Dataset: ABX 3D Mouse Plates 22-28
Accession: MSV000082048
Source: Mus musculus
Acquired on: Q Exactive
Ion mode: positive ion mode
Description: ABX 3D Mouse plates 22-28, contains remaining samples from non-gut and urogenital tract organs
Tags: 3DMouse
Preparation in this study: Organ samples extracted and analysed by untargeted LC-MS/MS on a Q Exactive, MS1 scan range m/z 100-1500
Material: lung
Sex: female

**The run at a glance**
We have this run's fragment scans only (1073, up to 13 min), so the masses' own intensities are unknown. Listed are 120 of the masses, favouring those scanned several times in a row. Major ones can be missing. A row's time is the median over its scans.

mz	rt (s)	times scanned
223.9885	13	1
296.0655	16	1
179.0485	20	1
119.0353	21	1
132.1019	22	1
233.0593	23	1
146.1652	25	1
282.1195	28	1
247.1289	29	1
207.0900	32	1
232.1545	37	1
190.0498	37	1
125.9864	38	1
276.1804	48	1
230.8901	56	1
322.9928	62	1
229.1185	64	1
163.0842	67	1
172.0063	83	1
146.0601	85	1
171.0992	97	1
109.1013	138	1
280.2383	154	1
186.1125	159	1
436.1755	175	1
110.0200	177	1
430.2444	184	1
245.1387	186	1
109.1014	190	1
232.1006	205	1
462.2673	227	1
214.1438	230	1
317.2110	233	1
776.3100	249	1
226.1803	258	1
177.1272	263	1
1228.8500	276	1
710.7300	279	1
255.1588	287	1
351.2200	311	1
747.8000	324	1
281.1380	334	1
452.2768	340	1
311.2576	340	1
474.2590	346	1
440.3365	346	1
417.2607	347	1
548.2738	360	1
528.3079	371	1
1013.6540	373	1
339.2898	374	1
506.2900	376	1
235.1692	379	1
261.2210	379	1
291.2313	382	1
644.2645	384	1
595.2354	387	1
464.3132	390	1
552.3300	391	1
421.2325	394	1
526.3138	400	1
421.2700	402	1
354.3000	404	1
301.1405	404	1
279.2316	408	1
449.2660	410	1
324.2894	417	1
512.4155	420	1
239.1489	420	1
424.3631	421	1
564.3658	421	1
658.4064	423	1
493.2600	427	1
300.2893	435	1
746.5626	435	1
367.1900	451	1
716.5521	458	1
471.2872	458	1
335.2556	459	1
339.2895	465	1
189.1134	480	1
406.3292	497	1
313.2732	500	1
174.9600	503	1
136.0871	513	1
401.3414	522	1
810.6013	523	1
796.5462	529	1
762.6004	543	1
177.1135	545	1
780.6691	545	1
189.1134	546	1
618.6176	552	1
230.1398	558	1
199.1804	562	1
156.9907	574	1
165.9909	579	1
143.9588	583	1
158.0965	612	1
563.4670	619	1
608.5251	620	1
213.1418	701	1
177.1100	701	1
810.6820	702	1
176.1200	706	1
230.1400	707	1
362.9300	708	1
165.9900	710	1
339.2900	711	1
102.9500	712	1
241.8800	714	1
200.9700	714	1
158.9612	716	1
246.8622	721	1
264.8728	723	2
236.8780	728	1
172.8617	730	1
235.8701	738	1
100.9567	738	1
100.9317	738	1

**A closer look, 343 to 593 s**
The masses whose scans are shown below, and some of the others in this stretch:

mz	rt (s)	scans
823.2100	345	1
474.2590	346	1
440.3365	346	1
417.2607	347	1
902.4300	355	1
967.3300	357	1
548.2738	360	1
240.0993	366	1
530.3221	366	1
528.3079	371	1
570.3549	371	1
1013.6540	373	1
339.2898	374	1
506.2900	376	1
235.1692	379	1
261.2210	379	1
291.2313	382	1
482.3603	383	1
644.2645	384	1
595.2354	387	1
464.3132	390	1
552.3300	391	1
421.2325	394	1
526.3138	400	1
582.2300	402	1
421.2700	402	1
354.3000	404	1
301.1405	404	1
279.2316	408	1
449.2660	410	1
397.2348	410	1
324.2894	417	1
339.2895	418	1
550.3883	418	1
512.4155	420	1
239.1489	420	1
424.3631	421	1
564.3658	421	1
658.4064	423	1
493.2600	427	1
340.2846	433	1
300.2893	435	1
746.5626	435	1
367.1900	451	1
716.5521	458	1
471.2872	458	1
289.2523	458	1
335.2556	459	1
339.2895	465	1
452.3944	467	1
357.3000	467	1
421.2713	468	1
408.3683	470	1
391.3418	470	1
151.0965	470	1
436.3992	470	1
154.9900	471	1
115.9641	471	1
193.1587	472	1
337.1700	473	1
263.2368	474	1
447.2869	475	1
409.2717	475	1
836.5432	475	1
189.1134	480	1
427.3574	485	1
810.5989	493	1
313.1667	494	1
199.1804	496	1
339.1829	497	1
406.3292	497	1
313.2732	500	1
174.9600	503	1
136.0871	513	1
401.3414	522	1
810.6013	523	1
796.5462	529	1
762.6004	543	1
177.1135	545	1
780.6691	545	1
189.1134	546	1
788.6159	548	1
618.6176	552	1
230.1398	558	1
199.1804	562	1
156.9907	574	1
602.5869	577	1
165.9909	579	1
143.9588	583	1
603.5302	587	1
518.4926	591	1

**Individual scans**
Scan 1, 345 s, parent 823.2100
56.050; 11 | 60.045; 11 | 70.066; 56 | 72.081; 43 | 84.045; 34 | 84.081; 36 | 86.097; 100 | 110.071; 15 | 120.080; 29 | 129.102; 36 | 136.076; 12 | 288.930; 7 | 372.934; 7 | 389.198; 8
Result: Low-mass fragments fit 136.076 C8H10NO+, 129.102 C6H13N2O+, 120.080 C8H10N+, 110.071 C5H8N3+, 86.097 C5H12N+, 84.081 C5H10N+, 84.045 C4H6NO+, 72.081 C4H10N+, 70.066 C4H8N+, 60.045 C2H6NO+, 56.050 C3H6N+. Possible markers: 120.080 (phenylalanine immonium), 86.097 (leucine or isoleucine immonium), 84.081 (lysine or pipecolate immonium).

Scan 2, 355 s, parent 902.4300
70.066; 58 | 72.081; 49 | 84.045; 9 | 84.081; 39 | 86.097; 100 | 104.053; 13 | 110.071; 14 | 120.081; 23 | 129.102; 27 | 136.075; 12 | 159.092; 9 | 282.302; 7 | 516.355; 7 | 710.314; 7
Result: Low-mass fragments fit 159.092 C10H11N2+, 129.102 C6H13N2O+, 120.081 C8H10N+, 110.071 C5H8N3+, 86.097 C5H12N+, 84.081 C5H10N+, 84.045 C4H6NO+, 72.081 C4H10N+, 70.066 C4H8N+. Possible markers: 120.081 (phenylalanine immonium), 86.097 (leucine or isoleucine immonium), 84.081 (lysine or pipecolate immonium).

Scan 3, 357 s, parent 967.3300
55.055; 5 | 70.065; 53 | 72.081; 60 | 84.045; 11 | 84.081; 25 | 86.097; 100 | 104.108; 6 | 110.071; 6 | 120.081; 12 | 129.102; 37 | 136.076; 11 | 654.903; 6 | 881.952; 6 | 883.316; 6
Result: Low-mass fragments fit 136.076 C8H10NO+, 129.102 C6H13N2O+, 120.081 C8H10N+, 110.071 C5H8N3+, 104.108 C5H14NO+, 86.097 C5H12N+, 84.081 C5H10N+, 84.045 C4H6NO+, 72.081 C4H10N+, 70.065 C4H8N+, 55.055 C4H7+. Possible markers: 86.097 (leucine or isoleucine immonium), 84.081 (lysine or pipecolate immonium), 70.065 (proline immonium).

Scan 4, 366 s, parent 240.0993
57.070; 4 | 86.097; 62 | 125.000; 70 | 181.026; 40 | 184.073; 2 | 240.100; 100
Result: The ion is C8H19NO5P+. Likely class: Organic phosphoric acids and derivatives. Possibly formed in the source.
Annotated peaks:
57.070: C4H9+
86.097: C5H12N+
125.000: C2H6O4P+
181.026: C5H10O5P+ (C3H9N lost)
240.100: C8H19NO5P+ (precursor)

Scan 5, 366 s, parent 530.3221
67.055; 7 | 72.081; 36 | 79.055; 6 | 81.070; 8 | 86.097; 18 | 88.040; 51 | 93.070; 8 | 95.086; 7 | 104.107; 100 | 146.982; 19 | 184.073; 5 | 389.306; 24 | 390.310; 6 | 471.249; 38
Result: The ion is C25H50NNaO7P+. Likely class: Glycerophospholipids.
Annotated peaks:
67.055: C5H7+
72.081: C4H10N+
79.055: C6H7+
81.070: C6H9+
86.097: C5H12N+
88.040: C3H6NO2+
93.070: C7H9+
95.086: C7H11+
104.107: C5H14NO+
146.982: C2H5NaO4P+
471.249: C22H41NaO7P+ (C3H9N lost)

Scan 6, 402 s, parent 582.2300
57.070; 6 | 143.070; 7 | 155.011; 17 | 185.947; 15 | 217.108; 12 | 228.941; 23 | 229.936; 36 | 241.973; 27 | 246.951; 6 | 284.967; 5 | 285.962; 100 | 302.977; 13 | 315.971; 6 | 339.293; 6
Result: Low-mass fragments fit 143.070 C7H11O3+, 57.070 C4H9+.

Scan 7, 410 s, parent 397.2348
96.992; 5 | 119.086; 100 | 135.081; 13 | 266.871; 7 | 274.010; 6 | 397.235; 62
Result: Ion formula probably C23H34NaO4+. Another ion of the same compound would help confirm this.
Annotated peaks:
96.992: C4HO3+
119.086: C9H11+
135.081: C9H11O+
397.235: C23H34NaO4+ (precursor)

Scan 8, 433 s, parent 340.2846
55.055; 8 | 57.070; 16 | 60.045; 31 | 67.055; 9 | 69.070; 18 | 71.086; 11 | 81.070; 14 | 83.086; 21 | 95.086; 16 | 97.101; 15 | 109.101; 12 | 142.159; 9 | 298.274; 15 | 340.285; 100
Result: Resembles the [M+H-H2O]+ spectrum of MG 18:1 (m/z 339.2894); the precursor differs by +N -CH. Ion formula C20H38NO3+. The scaffold is a hypothesis.
Annotated peaks:
55.055: C4H7+
57.070: C4H9+
67.055: C5H7+
69.070: C5H9+
71.086: C5H11+
81.070: C6H9+
83.086: C6H11+
95.086: C7H11+
97.101: C7H13+
109.101: C8H13+
340.285: C20H38NO3+ (precursor)

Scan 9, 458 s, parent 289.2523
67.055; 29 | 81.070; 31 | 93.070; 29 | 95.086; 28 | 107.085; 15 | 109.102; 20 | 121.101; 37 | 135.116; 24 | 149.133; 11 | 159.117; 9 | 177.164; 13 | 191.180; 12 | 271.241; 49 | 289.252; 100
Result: The ion is C20H33O+. Likely class: Fatty Acyls.
Annotated peaks:
67.055: C5H7+
81.070: C6H9+
93.070: C7H9+
95.086: C7H11+
107.085: C8H11+
109.102: C8H13+
121.101: C9H13+
135.116: C10H15+
149.133: C11H17+
159.117: C12H15+
177.164: C13H21+
191.180: C14H23+ (C6H10O lost)
271.241: C20H31+ (H2O lost)
289.252: C20H33O+ (precursor)

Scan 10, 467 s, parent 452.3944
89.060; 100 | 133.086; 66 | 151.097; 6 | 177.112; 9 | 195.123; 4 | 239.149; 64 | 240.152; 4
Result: [M+NH4]+ of C24H50O6; probably CCCCCCCCCCCCCCOCCOCCOCCOCCOCCO or a near isomer. Likely class: Organooxygen compounds.
Annotated peaks:
151.097: C6H15O4+
195.123: C8H19O5+
239.149: C10H23O6+

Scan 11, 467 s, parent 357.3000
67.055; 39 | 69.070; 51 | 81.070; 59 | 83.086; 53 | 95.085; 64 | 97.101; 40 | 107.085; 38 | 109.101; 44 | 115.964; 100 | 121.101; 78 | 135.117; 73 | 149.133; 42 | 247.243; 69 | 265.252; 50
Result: The ion is C21H41O4+.
Annotated peaks:
67.055: C5H7+
69.070: C5H9+
81.070: C6H9+
83.086: C6H11+
95.085: C7H11+
97.101: C7H13+
107.085: C8H11+
109.101: C8H13+
121.101: C9H13+
135.117: C10H15+
149.133: C11H17+
247.243: C18H31+
265.252: C18H33O+ (C3H8O3 lost)

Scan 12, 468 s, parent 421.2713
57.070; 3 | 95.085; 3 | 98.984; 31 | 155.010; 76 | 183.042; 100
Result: Ion formula probably C21H42O6P+.
Annotated peaks:
98.984: H4O4P+
155.010: C3H8O5P+
183.042: C5H12O5P+

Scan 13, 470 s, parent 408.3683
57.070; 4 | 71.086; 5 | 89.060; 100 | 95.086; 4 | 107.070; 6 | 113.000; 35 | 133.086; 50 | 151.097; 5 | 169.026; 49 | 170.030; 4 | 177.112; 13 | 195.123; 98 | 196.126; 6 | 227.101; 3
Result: Ion formula probably C22H50NO5+. Likely class: Organooxygen compounds.
Ranked candidates for C22H46O5 [M+NH4]+:
2-[2-[2-(2-tetradecoxyethoxy)ethoxy]ethoxy]ethanol, CCCCCCCCCCCCCCOCCOCCOCCOCCO 0.28
CCCCCCCCCCCCC(C)OCCOCCOCCOCCO (in silico) 0.03
something else 0.69
Annotated peaks:
57.070: C4H9+
71.086: C5H11+
107.070: C4H11O3+
151.097: C6H15O4+
195.123: C8H19O5+

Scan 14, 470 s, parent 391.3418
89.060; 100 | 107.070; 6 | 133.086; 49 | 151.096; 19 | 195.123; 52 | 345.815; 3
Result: [M+H]+ of C22H46O5; probably 2-[2-[2-(2-tetradecoxyethoxy)ethoxy]ethoxy]ethanol, CCCCCCCCCCCCCCOCCOCCOCCOCCO or a near isomer. Likely class: Organooxygen compounds.
Annotated peaks:
107.070: C4H11O3+
151.096: C6H15O4+
195.123: C8H19O5+

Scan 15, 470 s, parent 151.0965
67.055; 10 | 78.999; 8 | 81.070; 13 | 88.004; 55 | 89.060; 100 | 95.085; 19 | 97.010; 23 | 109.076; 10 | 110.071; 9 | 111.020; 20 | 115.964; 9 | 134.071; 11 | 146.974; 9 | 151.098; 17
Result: C6H15O4+; most likely C6H14O4 as [M+H]+. No structure assigned.

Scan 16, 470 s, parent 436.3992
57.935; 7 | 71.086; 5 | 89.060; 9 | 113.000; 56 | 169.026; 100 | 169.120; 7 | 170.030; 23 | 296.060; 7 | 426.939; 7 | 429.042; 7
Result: The ion is C24H54NO5+. A better scan would help confirm this. Much of the strong signal is not assigned to this ion.

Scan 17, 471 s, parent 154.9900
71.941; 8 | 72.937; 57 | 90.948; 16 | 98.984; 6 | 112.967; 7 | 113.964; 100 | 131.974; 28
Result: Likely inorganic or metal-containing ion.

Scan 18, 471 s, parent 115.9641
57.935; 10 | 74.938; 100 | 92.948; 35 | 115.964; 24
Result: Likely inorganic or metal-containing ion.

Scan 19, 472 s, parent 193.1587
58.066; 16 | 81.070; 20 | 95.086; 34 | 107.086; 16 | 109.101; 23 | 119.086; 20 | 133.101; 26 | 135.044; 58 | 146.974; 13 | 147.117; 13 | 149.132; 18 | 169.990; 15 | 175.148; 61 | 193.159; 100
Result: C13H21O+; most likely C13H20O as [M+H]+. No structure assigned.
Annotated peaks:
81.070: C6H9+
95.086: C7H11+ (C6H10O lost)
107.086: C8H11+ (C5H10O lost)
109.101: C8H13+ (C5H8O lost)
119.086: C9H11+ (C4H10O lost)
133.101: C10H13+ (C3H8O lost)
147.117: C11H15+ (C2H6O lost)
149.132: C11H17+ (C2H4O lost)
175.148: C13H19+ (H2O lost)
193.159: C13H21O+ (precursor)

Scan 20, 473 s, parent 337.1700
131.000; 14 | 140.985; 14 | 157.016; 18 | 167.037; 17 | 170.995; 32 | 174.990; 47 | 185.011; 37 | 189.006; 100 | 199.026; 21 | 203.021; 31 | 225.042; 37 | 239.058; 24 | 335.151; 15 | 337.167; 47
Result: Probably not a sample metabolite as such: nickel adduct ion, NiC15H35O2S+.

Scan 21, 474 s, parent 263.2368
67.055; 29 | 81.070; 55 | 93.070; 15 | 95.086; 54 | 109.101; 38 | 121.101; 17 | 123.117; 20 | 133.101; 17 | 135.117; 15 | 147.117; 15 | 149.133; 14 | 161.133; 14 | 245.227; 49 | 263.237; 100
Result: The ion is C18H31O+. Likely class: Fatty Acyls.
Annotated peaks:
67.055: C5H7+
81.070: C6H9+
93.070: C7H9+
95.086: C7H11+
109.101: C8H13+
121.101: C9H13+
123.117: C9H15+
133.101: C10H13+
135.117: C10H15+
147.117: C11H15+
149.133: C11H17+
161.133: C12H17+
245.227: C18H29+ (H2O lost)
263.237: C18H31O+ (precursor)

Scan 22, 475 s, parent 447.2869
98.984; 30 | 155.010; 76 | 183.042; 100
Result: Formula candidates: C23H44O6P+ 0.71. If right, neutral C23H43O6P, [M+H]+. Under C23H44O6P+: assigned product ions: 183.042 C5H12O5P+, 155.010 C3H8O5P+, 98.984 H4O4P+.

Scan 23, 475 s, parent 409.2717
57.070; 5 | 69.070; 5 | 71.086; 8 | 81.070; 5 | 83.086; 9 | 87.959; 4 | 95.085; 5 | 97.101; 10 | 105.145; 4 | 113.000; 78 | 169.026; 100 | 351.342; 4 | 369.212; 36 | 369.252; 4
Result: C20H42O6P+; most likely C20H41O6P as [M+H]+. No structure assigned.
Ranked candidates for C20H41O6P [M+H]+:
CCCCCCCCCCCCCCCC1OCC(COP(=O)(O)OC)O1 (in silico) 0.19
something else 0.81
Annotated peaks:
57.070: C4H9+
69.070: C5H9+
71.086: C5H11+
81.070: C6H9+
83.086: C6H11+
95.085: C7H11+
97.101: C7H13+
113.000: CH6O4P+
169.026: C4H10O5P+

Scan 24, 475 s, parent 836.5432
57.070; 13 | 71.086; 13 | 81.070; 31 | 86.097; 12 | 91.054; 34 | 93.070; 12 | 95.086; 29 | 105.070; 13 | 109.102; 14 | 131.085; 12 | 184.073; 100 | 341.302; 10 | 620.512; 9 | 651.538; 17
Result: Ion formula probably C46H79NO10P+. Likely class: Glycerophospholipids.
Annotated peaks:
57.070: C4H9+
71.086: C5H11+
81.070: C6H9+
86.097: C5H12N+
91.054: C7H7+
93.070: C7H9+
95.086: C7H11+
105.070: C8H9+
109.102: C8H13+
131.085: C10H11+
184.073: C5H15NO4P+
651.538: C39H74NO4P+•

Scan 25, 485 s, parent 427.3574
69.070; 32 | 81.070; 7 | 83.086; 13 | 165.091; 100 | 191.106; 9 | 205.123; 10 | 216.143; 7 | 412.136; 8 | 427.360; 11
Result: The ion is C29H47O2+. Likely class: Prenol lipids.
Annotated peaks:
69.070: C5H9+
81.070: C6H9+
83.086: C6H11+
165.091: C10H13O2+
191.106: C12H15O2+
205.123: C13H17O2+
427.360: C29H47O2+ (precursor)

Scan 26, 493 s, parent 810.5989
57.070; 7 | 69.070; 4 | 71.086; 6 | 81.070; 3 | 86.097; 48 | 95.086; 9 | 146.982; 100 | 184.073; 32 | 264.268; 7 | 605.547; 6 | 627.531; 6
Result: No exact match. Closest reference: PC 34:1 ([M+Na]+ 782.5670), shifted by +28.0313 (+C2H4). Likely C44H86NO8P, observed as [M+Na]+. The scaffold is a hypothesis.
Annotated peaks:
71.086: C5H11+
81.070: C6H9+
86.097: C5H12N+
95.086: C7H11+
146.982: C2H5NaO4P+
605.547: C37H74NaO4+
627.531: C39H72NaO4+

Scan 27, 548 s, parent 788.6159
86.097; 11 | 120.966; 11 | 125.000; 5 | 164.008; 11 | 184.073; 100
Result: phosphatidylcholine; PC 36:1; C44H86NO8P; [M+H]+.
Annotated peaks:
86.097: C5H12N+
125.000: C2H6O4P+
184.073: C5H15NO4P+

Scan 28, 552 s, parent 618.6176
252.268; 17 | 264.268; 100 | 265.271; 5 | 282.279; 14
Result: The fragments point to ceramide: Cer 18:1;O2/23:0, C41H81NO3, [M+H-H2O]+. Double-bond positions are not determined.
Annotated peaks:
252.268: C17H34N+
264.268: C18H34N+
282.279: C18H36NO+

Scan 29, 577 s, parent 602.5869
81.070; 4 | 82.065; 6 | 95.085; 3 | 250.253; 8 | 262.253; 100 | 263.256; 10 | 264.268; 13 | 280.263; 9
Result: The ion is C40H76NO2+. Likely class: Fatty Acyls.
Annotated peaks:
82.065: C5H8N+
250.253: C17H32N+
262.253: C18H32N+
264.268: C18H34N+
280.263: C18H34NO+

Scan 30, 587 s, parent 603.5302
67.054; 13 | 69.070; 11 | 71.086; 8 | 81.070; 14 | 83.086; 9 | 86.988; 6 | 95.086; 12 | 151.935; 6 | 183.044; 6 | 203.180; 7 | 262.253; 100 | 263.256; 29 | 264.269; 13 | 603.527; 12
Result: Formula candidates: C34H71N2O6+ 0.84. If right, neutral C34H67NO6, [M+NH4]+. Under C34H71N2O6+: assigned product ions: 264.269 C18H34N+, 262.253 C18H32N+, 203.180 C15H23+, 95.086 C7H11+, 83.086 C6H11+, 81.070 C6H9+, 71.086 C5H11+, 69.070 C5H9+, 67.054 C5H7+.

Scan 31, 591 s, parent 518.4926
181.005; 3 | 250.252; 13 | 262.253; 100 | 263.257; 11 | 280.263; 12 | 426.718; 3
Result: C34H64NO2+; most likely C34H65NO3 as [M+H-H2O]+. No structure assigned. Likely class: Sphingolipids.
Annotated peaks:
250.252: C17H32N+
262.253: C18H32N+
280.263: C18H34NO+

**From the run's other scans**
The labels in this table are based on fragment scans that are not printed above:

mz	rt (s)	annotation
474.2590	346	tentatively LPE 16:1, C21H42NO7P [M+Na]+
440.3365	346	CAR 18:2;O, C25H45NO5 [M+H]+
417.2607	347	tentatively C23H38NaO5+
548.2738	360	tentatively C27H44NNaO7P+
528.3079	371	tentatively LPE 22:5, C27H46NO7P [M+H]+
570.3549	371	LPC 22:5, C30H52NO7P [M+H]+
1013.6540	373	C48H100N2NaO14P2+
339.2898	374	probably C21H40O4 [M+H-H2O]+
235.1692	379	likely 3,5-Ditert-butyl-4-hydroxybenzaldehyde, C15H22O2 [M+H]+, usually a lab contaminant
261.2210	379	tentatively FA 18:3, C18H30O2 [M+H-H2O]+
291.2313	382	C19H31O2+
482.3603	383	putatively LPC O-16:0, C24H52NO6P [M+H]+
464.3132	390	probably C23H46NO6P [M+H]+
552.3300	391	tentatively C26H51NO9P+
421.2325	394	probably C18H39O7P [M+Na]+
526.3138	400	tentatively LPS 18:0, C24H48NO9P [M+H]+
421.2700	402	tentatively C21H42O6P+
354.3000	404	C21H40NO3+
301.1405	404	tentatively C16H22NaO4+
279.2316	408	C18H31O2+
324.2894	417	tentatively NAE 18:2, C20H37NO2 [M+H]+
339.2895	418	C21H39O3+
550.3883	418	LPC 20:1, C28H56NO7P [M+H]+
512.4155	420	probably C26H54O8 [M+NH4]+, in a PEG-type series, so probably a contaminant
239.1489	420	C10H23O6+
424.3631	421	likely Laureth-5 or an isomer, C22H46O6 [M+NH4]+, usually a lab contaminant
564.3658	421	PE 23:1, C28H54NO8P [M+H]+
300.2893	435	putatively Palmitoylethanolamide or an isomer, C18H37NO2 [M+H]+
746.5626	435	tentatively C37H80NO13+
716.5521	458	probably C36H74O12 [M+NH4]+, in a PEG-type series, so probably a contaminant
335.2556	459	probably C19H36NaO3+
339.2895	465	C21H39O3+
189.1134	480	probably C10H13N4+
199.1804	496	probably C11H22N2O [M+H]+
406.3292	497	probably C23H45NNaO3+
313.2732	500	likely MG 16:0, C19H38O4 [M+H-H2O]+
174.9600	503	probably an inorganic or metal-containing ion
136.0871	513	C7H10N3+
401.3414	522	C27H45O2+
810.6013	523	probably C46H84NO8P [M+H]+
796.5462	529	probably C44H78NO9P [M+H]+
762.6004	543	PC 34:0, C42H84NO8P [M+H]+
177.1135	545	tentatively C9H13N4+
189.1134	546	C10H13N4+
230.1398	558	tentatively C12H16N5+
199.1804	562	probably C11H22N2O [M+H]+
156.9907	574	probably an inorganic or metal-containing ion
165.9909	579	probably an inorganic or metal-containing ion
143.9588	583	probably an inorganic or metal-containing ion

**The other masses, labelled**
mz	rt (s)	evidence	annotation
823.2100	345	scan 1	unlabelled
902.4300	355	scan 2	unlabelled
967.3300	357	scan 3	unlabelled
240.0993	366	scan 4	C8H19NO5P+
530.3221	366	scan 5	C25H50NNaO7P+
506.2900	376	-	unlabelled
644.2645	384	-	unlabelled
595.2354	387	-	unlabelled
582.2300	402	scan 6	unlabelled
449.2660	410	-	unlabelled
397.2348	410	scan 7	tentatively C23H34NaO4+
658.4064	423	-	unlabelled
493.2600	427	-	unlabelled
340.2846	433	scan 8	C20H38NO3+
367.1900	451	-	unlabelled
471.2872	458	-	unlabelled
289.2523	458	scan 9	C20H33O+
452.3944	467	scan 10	likely CCCCCCCCCCCCCCOCCOCCOCCOCCOCCO or an isomer, C24H50O6 [M+NH4]+, usually a lab contaminant
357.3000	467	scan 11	C21H41O4+
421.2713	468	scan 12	tentatively C21H42O6P+
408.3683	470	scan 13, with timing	probably [M+NH4]+ of the molecule that gives 391.3418 (C22H46O5), usually a lab contaminant
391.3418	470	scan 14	likely 2-[2-[2-(2-tetradecoxyethoxy)ethoxy]ethoxy]ethanol or an isomer, C22H46O5 [M+H]+, usually a lab contaminant
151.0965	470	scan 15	probably C6H14O4 [M+H]+
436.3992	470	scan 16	probably C24H54NO5+ (the spectrum may be mixed)
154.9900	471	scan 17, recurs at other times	probably an inorganic or metal-containing ion (perhaps background, or a peak's tail)
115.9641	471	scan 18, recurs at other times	probably an inorganic or metal-containing ion (perhaps background, or a peak's tail)
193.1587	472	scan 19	probably C13H20O [M+H]+
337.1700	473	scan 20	probably a nickel adduct ion
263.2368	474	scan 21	C18H31O+
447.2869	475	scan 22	unlabelled
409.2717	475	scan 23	probably C20H41O6P [M+H]+
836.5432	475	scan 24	tentatively C46H79NO10P+
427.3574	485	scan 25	C29H47O2+
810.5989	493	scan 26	probably C44H86NO8P [M+Na]+
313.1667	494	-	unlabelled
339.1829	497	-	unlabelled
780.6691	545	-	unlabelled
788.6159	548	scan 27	PC 36:1, C44H86NO8P [M+H]+
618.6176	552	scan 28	Cer 18:1;O2/23:0, C41H81NO3 [M+H-H2O]+
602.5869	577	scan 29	C40H76NO2+
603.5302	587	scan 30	unlabelled
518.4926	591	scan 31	probably C34H65NO3 [M+H-H2O]+

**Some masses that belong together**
- At 470 s, 2 masses probably come from one molecule, likely 2-[2-[2-(2-tetradecoxyethoxy)ethoxy]ethoxy]ethanol or an isomer (C22H46O5), usually a lab contaminant: 391.3418 [M+H]+ and 408.3683 [M+NH4]+.